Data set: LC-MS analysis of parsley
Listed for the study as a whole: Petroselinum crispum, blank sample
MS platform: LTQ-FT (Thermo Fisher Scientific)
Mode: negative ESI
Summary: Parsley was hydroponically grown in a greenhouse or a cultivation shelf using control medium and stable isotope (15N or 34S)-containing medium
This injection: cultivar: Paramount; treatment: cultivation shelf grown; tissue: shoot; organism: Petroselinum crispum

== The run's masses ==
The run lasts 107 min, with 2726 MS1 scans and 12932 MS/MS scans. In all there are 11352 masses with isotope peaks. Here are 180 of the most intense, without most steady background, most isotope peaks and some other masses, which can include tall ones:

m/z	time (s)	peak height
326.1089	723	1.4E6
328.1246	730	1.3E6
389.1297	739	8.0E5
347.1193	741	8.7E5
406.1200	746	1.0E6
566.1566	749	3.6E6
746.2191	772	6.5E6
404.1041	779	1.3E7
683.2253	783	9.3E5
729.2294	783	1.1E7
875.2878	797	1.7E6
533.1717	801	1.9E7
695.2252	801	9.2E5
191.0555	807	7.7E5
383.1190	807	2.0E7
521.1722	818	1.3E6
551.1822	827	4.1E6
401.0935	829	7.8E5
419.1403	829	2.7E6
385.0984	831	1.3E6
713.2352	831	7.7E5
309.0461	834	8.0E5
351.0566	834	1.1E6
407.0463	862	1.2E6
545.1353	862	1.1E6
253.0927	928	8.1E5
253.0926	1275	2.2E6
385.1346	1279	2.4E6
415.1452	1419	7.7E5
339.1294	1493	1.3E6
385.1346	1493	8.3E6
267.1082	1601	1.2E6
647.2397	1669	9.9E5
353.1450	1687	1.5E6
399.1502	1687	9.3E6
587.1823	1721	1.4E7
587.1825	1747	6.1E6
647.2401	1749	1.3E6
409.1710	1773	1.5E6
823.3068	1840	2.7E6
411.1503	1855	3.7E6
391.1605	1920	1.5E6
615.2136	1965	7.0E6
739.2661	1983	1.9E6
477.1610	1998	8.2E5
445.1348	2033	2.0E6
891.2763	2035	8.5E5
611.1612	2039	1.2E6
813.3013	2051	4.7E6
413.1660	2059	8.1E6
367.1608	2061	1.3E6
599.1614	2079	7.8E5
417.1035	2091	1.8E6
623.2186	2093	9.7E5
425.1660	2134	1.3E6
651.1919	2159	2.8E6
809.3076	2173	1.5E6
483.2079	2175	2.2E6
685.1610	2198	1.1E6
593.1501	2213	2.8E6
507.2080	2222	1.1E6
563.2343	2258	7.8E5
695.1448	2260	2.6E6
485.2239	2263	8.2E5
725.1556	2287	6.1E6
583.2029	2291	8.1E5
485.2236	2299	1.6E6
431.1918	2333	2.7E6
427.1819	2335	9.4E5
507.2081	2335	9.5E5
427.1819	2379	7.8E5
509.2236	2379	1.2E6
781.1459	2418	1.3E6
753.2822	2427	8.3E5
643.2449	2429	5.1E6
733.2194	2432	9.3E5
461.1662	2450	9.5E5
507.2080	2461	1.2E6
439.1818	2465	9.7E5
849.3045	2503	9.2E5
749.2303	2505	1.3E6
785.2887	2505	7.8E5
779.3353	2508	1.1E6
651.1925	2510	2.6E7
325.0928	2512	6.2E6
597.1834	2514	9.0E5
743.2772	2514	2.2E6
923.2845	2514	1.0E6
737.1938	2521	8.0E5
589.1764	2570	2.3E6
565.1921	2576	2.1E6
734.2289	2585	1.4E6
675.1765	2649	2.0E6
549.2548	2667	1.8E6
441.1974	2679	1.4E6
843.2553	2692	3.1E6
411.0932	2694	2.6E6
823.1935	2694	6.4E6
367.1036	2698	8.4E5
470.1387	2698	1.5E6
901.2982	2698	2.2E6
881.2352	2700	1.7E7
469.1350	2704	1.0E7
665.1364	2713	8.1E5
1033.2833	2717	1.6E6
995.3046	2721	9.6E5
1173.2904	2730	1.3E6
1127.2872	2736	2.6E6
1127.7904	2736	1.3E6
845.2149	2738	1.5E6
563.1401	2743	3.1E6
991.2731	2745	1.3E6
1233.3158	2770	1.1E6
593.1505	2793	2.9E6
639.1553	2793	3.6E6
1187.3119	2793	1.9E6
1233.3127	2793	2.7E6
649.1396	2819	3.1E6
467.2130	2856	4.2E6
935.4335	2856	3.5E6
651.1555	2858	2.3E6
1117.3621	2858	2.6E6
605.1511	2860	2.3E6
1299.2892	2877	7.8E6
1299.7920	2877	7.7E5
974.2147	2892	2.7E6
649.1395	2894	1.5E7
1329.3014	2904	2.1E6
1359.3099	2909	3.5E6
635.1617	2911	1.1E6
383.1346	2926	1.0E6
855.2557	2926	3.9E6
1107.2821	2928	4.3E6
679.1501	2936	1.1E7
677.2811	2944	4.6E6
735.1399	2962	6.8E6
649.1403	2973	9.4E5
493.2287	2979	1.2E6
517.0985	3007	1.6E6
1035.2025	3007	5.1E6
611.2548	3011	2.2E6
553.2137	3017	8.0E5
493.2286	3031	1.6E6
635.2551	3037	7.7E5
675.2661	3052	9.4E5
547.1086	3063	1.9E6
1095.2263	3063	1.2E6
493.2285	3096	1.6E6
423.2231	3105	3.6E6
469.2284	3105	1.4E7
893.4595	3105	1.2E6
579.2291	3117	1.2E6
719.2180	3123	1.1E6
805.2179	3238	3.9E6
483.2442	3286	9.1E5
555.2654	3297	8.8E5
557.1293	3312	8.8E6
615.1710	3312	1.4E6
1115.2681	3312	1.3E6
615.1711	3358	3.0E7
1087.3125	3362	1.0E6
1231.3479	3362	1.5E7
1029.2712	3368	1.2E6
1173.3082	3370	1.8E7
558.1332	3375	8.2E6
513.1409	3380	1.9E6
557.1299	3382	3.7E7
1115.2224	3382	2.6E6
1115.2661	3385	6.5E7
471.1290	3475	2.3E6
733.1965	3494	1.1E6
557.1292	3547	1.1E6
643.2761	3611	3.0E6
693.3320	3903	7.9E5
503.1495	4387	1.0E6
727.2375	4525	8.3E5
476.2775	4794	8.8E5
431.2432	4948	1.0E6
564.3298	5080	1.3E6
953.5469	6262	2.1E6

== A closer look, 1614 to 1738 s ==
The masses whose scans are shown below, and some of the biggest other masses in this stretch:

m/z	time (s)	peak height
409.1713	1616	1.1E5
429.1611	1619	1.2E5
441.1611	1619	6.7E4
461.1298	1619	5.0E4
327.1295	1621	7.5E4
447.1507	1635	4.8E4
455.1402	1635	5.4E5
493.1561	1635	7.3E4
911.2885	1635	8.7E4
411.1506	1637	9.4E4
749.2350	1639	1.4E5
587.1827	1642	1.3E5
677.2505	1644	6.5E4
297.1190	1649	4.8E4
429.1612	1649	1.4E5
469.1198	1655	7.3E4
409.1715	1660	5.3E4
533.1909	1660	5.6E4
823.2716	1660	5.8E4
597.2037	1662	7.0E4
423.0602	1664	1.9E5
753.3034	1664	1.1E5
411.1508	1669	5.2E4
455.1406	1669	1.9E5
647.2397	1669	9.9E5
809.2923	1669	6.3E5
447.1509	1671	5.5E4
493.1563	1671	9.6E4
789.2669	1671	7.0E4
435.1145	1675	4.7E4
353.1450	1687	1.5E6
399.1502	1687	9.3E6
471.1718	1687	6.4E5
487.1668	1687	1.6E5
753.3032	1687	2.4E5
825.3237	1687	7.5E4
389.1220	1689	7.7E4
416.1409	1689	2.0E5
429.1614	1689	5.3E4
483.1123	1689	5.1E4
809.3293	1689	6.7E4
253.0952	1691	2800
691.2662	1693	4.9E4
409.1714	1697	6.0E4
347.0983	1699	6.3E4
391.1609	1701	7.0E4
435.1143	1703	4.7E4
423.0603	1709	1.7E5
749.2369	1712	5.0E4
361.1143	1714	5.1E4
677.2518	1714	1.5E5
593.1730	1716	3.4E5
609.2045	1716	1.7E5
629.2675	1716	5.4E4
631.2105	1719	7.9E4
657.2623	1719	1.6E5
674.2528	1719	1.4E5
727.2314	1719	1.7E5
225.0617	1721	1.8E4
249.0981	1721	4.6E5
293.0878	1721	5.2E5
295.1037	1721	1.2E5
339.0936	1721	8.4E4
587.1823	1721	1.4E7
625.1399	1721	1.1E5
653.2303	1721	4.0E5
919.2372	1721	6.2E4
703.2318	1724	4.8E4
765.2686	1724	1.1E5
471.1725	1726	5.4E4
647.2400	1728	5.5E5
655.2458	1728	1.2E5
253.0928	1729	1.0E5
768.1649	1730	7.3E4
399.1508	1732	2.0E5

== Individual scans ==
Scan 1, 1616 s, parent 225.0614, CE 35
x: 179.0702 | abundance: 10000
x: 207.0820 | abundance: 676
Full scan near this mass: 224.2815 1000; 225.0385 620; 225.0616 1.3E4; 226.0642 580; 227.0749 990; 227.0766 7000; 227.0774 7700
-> Tentative composition C7H13O8-. Much of the strong signal is not assigned to this ion.

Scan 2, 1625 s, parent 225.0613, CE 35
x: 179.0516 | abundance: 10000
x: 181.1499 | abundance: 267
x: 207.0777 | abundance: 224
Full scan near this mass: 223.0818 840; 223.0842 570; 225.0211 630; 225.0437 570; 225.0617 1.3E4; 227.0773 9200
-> Tentative composition C7H13O8-. Much of the strong signal is not assigned to this ion.

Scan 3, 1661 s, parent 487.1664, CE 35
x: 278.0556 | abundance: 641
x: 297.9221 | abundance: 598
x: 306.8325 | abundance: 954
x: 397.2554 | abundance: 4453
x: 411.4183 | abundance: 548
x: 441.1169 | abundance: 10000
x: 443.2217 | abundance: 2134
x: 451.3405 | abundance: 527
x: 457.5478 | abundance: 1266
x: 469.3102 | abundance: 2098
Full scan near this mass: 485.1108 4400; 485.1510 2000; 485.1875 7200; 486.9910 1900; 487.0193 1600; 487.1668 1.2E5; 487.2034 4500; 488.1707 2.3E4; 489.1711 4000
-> Tentative composition C18H31O15-. A better scan would help confirm this. Much of the strong signal is not assigned to this ion.

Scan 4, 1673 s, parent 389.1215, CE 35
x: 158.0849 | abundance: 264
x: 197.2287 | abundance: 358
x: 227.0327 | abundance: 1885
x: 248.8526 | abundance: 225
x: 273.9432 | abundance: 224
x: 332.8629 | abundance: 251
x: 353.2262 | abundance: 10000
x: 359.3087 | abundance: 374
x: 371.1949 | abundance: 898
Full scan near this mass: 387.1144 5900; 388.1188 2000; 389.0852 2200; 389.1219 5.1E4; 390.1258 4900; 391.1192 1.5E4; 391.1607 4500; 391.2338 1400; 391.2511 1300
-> Tentative composition C13H26O11P-. Much of the strong signal is not assigned to this ion.

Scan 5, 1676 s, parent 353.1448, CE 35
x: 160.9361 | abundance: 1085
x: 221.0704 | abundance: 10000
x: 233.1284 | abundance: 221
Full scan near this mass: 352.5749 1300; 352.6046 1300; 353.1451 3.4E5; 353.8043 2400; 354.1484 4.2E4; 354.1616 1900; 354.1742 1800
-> Tentative composition C14H25O10-. A better scan would help confirm this. Much of the strong signal is not assigned to this ion.

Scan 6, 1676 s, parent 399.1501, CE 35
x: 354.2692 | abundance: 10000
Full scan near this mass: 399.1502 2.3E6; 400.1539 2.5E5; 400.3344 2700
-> Elutes with scan 5, and together they fit one molecule, C14H26O10, as [M-H]- there and [M+HCOO]- here. The ion is then C15H27O12-.

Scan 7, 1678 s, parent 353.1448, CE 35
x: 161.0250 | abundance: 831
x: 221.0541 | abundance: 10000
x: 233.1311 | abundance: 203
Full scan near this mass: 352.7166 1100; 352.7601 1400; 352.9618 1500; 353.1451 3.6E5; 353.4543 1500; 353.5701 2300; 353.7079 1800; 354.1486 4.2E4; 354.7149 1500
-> Tentative composition C14H25O10-. A better scan would help confirm this. Much of the strong signal is not assigned to this ion.

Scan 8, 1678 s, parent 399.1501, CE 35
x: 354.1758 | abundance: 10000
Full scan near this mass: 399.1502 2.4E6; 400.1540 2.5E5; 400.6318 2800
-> Appears at about the same time as scan 5, and together they fit one molecule, C14H26O10, as [M-H]- there and [M+HCOO]- here. That would make the ion C15H27O12-.

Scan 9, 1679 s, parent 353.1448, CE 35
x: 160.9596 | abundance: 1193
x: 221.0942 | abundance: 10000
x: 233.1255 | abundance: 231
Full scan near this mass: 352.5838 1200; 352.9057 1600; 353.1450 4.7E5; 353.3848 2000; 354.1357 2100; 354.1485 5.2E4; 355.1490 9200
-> Tentative composition C14H25O10-. A better scan would help confirm this. Much of the strong signal is not assigned to this ion.

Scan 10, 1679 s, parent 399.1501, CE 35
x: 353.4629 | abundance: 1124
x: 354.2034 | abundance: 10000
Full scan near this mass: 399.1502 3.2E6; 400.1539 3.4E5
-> Elutes with scan 5, and the two masses fit one molecule, C14H26O10, as [M-H]- there and [M+HCOO]- here. So this ion is probably C15H27O12-.

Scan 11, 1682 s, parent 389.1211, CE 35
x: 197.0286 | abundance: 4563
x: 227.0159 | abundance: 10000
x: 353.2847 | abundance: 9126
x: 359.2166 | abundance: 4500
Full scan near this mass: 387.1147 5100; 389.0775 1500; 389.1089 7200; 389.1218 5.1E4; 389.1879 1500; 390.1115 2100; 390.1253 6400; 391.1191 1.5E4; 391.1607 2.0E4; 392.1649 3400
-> Comes out with scan 5, and the two masses fit one molecule, C14H26O10, as [M-H]- there and [M+Cl]- here. So this ion is probably C14H26ClO10-.

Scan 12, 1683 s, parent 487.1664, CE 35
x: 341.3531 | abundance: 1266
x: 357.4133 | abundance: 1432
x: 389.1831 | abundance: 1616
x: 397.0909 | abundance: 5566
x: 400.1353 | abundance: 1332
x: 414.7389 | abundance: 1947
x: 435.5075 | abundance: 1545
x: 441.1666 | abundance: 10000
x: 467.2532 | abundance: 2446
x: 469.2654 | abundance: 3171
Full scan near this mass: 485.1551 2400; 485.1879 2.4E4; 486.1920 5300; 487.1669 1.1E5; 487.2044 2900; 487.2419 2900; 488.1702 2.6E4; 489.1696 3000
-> Tentative composition C18H31O15-. This ion alone may not settle the call. Much of the strong signal is not assigned to this ion.

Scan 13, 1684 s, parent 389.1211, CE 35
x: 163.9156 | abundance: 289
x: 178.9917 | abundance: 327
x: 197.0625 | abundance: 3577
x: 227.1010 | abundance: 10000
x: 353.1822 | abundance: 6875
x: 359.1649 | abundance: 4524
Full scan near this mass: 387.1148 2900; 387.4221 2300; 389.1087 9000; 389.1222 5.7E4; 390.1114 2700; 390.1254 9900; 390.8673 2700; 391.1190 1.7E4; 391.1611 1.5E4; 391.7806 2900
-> Comes out with scan 5, and together they fit one molecule, C14H26O10, as [M-H]- there and [M+Cl]- here. The ion is then C14H26ClO10-.

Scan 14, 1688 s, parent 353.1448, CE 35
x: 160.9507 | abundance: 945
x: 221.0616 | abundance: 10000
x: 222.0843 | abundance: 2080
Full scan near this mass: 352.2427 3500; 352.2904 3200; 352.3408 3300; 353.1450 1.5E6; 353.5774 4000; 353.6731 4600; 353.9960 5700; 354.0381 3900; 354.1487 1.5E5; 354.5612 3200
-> Tentative composition C14H25O10-. This ion alone may not settle the call. Much of the strong signal is not assigned to this ion.

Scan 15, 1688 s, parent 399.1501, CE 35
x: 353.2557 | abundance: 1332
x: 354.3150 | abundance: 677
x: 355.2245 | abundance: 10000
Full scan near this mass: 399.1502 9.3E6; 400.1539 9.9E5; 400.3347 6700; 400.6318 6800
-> Elutes with scan 5, and together they fit one molecule, C14H26O10, as [M-H]- there and [M+HCOO]- here. So this ion is probably C15H27O12-.

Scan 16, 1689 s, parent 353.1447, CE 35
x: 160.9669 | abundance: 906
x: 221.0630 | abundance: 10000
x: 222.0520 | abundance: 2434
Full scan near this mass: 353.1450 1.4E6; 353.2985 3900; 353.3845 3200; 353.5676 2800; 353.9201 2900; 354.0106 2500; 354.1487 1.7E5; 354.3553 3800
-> Tentative composition C14H25O10-. This ion alone may not settle the call. Much of the strong signal is not assigned to this ion.

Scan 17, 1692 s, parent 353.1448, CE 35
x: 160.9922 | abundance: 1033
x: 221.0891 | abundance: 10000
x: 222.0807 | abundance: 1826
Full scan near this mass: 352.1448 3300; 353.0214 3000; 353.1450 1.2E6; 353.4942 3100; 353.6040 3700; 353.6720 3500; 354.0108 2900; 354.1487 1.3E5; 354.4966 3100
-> Tentative composition C14H25O10-. This ion alone may not settle the call.

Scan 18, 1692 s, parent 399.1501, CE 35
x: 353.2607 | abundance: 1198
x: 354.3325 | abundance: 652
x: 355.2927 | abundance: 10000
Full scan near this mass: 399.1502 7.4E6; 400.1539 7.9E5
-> This mass peaks at the same time as that of scan 5, and together they fit one molecule, C14H26O10, as [M-H]- there and [M+HCOO]- here. So this ion is probably C15H27O12-.

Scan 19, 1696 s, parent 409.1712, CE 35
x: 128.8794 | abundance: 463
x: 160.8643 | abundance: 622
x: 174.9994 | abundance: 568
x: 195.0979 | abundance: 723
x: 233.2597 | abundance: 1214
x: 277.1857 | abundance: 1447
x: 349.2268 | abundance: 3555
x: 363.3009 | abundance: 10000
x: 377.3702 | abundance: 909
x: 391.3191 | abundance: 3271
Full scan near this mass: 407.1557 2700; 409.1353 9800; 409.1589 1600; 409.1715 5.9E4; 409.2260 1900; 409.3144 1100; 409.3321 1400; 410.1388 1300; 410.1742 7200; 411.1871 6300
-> Composition C17H29O11-; not identified further. A better scan would help confirm this. Much of the strong signal is not assigned to this ion.

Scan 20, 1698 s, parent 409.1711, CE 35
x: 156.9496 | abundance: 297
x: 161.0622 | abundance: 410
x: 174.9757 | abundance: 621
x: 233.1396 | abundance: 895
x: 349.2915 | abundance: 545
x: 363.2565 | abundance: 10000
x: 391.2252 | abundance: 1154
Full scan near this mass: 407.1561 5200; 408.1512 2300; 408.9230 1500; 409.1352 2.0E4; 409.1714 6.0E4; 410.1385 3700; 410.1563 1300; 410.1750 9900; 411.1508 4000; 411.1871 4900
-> Composition C17H29O11-; not identified further. A better scan would help confirm this. Much of the strong signal is not assigned to this ion.

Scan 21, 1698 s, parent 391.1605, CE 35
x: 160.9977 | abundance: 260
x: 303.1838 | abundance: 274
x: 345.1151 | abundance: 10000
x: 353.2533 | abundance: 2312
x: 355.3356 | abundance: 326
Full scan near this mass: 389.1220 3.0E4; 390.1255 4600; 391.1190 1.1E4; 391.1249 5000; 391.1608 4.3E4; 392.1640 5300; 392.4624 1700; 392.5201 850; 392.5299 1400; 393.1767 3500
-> Tentative composition C17H27O10-. This ion alone may not settle the call. Much of the strong signal is not assigned to this ion.

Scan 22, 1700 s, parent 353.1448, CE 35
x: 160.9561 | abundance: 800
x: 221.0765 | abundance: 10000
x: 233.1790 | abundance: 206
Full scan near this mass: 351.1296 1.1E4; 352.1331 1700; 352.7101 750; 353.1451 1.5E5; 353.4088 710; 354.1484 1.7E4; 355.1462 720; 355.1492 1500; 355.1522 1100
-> Tentative composition C14H25O10-. This ion alone may not settle the call. Much of the strong signal is not assigned to this ion.

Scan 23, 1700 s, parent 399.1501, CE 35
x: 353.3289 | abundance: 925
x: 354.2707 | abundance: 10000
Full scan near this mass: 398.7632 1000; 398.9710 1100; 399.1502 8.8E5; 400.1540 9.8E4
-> This mass peaks at the same time as that of scan 5, and together they fit one molecule, C14H26O10, as [M-H]- there and [M+HCOO]- here. That would make the ion C15H27O12-.

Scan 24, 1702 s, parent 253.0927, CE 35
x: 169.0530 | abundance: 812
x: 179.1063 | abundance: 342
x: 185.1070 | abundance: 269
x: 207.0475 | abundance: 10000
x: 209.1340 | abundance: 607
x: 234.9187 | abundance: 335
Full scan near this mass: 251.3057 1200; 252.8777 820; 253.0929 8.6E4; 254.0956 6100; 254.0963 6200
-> Tentative composition C9H17O8-. Much of the strong signal is not assigned to this ion.

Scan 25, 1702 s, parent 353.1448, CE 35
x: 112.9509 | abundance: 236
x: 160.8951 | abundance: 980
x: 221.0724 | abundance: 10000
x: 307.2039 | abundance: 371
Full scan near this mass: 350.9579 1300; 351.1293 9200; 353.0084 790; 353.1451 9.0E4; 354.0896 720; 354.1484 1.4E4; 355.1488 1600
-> Tentative composition C14H25O10-. This ion alone may not settle the call. Much of the strong signal is not assigned to this ion.

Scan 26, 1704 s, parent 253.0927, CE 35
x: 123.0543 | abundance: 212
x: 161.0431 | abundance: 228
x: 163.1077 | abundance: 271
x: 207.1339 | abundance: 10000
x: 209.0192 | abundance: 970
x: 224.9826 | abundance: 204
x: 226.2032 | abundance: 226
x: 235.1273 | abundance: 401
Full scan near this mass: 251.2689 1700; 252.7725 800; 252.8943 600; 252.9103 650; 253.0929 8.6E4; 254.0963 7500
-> Tentative composition C9H17O8-. Much of the strong signal is not assigned to this ion.

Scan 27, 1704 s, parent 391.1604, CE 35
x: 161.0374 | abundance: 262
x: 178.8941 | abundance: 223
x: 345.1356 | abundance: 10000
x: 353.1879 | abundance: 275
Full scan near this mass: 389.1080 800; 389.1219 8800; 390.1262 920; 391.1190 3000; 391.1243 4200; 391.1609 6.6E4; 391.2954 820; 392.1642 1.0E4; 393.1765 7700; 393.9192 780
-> Tentative composition C17H27O10-. This ion alone may not settle the call. Much of the strong signal is not assigned to this ion.

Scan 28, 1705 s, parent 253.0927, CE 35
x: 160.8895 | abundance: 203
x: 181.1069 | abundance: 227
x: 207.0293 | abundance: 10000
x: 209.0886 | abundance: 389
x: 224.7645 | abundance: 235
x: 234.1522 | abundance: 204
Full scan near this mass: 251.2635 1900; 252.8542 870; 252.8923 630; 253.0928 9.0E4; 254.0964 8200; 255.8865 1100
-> Tentative composition C9H17O8-. A better scan would help confirm this. Much of the strong signal is not assigned to this ion.

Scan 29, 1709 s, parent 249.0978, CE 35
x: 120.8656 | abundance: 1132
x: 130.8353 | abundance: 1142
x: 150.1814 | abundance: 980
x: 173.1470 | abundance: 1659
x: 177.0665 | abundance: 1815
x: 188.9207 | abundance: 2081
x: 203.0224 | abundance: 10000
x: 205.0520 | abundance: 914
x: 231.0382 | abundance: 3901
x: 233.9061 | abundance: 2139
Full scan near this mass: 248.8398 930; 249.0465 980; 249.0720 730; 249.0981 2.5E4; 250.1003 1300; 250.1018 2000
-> Tentative composition C10H17O7-. Much of the strong signal is not assigned to this ion.

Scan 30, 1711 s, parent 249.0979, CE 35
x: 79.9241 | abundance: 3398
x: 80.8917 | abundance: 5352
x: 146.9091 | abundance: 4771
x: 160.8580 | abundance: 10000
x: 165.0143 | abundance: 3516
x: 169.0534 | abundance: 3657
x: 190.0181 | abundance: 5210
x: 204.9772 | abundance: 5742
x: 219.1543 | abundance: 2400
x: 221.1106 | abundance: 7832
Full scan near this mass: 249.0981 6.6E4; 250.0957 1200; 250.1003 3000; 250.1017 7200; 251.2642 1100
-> Tentative composition C10H17O7-. Much of the strong signal is not assigned to this ion.

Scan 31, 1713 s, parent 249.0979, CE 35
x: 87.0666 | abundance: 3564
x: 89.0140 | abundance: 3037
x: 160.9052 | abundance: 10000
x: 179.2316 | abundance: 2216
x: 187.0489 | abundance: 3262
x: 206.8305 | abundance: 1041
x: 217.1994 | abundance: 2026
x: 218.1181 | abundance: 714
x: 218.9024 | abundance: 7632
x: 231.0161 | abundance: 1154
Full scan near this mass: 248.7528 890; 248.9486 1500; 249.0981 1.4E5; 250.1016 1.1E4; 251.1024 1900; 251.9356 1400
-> Tentative composition C10H17O7-. This ion alone may not settle the call. Much of the strong signal is not assigned to this ion.

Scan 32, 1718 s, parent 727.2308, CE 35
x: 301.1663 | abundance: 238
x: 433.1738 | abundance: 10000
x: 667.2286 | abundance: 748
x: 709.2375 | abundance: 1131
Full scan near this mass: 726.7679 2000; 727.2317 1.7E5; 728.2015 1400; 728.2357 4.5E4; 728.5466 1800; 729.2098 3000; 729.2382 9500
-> Formula candidates: C30H47O16S2-, score 0.19. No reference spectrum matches.

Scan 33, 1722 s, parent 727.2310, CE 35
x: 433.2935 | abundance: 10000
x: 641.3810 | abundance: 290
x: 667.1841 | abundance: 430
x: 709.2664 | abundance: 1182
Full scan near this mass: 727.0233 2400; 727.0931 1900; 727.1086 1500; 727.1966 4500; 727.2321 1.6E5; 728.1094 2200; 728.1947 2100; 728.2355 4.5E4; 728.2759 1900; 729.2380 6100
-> Formula candidates: C23H44N4O20P-, score 0.26. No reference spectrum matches.

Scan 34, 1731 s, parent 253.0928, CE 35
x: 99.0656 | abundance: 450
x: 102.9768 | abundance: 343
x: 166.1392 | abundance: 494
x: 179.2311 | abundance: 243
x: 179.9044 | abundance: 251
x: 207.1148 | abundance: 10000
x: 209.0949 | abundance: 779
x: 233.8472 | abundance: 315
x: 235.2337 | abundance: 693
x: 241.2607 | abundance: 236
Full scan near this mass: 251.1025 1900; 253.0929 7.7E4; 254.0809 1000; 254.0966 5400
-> Tentative composition C9H17O8-. Much of the strong signal is not assigned to this ion.

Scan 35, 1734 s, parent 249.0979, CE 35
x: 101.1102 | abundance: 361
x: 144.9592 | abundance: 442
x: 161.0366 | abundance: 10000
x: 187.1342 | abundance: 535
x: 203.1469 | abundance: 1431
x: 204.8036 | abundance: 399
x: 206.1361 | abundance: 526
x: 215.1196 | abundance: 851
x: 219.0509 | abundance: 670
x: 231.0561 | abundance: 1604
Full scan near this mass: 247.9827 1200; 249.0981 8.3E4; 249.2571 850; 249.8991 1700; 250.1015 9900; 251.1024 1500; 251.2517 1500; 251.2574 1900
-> Tentative composition C10H17O7-. This ion alone may not settle the call. Much of the strong signal is not assigned to this ion.

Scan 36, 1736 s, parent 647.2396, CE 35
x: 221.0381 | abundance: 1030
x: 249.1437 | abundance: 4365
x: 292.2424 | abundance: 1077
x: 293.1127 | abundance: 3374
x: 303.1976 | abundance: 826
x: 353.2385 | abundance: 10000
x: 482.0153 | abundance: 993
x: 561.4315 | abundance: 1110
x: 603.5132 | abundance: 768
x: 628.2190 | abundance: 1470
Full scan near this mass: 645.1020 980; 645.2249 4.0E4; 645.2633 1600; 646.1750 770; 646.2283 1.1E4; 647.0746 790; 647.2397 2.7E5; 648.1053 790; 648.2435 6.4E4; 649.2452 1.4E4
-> Formula candidates: C30H39N4O10S-, score 0.08. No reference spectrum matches.

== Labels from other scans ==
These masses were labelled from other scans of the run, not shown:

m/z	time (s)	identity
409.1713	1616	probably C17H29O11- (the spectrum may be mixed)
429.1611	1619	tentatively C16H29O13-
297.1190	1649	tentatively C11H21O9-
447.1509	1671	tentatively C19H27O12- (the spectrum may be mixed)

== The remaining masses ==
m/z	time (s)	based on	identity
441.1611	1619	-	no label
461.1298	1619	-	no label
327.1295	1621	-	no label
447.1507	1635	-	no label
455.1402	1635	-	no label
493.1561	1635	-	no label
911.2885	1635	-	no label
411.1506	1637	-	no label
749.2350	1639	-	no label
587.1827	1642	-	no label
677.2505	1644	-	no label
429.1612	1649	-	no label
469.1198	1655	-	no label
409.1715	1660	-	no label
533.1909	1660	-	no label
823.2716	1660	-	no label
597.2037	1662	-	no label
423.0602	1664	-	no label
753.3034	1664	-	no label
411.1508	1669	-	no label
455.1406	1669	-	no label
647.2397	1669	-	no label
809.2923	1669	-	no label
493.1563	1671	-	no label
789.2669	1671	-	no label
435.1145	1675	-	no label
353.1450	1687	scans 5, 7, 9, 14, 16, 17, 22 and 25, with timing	probably [M-H]- of the molecule that gives 399.1502 (tentatively C14H26O10)
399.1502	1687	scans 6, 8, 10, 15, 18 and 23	tentatively C15H27O12- (the spectrum may be mixed), which with 353.1450 and 416.1409 fits [M+HCOO]- of C14H26O10
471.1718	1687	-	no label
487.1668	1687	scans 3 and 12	tentatively C18H31O15- (the spectrum may be mixed)
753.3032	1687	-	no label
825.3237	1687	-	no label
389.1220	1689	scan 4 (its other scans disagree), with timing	tentatively C13H26O11P- (the spectrum may be mixed), though it may just be [M+Cl]- of the molecule that gives 399.1502 (tentatively C14H26O10)
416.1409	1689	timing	probably [M+NO3]- of the molecule that gives 399.1502 (tentatively C14H26O10)
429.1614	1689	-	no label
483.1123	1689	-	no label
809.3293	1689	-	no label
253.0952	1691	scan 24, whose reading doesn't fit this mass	no label
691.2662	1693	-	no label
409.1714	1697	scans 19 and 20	probably C17H29O11- (the spectrum may be mixed)
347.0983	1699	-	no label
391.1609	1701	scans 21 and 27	tentatively C17H27O10- (the spectrum may be mixed)
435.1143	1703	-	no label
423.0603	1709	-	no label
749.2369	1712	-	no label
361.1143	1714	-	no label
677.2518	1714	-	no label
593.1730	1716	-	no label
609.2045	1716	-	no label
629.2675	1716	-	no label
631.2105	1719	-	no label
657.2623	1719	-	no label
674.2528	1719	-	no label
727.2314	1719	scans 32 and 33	no label
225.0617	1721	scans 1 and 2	tentatively C7H13O8- (the spectrum may be mixed)
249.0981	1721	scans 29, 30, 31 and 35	tentatively C10H17O7- (the spectrum may be mixed)
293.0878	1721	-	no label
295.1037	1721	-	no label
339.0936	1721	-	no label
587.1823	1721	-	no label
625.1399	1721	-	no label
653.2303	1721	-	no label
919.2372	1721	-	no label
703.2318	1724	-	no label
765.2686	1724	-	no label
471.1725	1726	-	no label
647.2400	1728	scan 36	no label
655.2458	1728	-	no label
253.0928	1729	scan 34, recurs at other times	tentatively C9H17O8- (the spectrum may be mixed) (perhaps background, or a peak's tail)
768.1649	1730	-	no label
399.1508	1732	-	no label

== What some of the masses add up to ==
- At 1687 s, 3 masses probably come from one molecule, C14H26O10: 399.1502 [M+HCOO]-, 353.1450 [M-H]- and 416.1409 [M+NO3]-.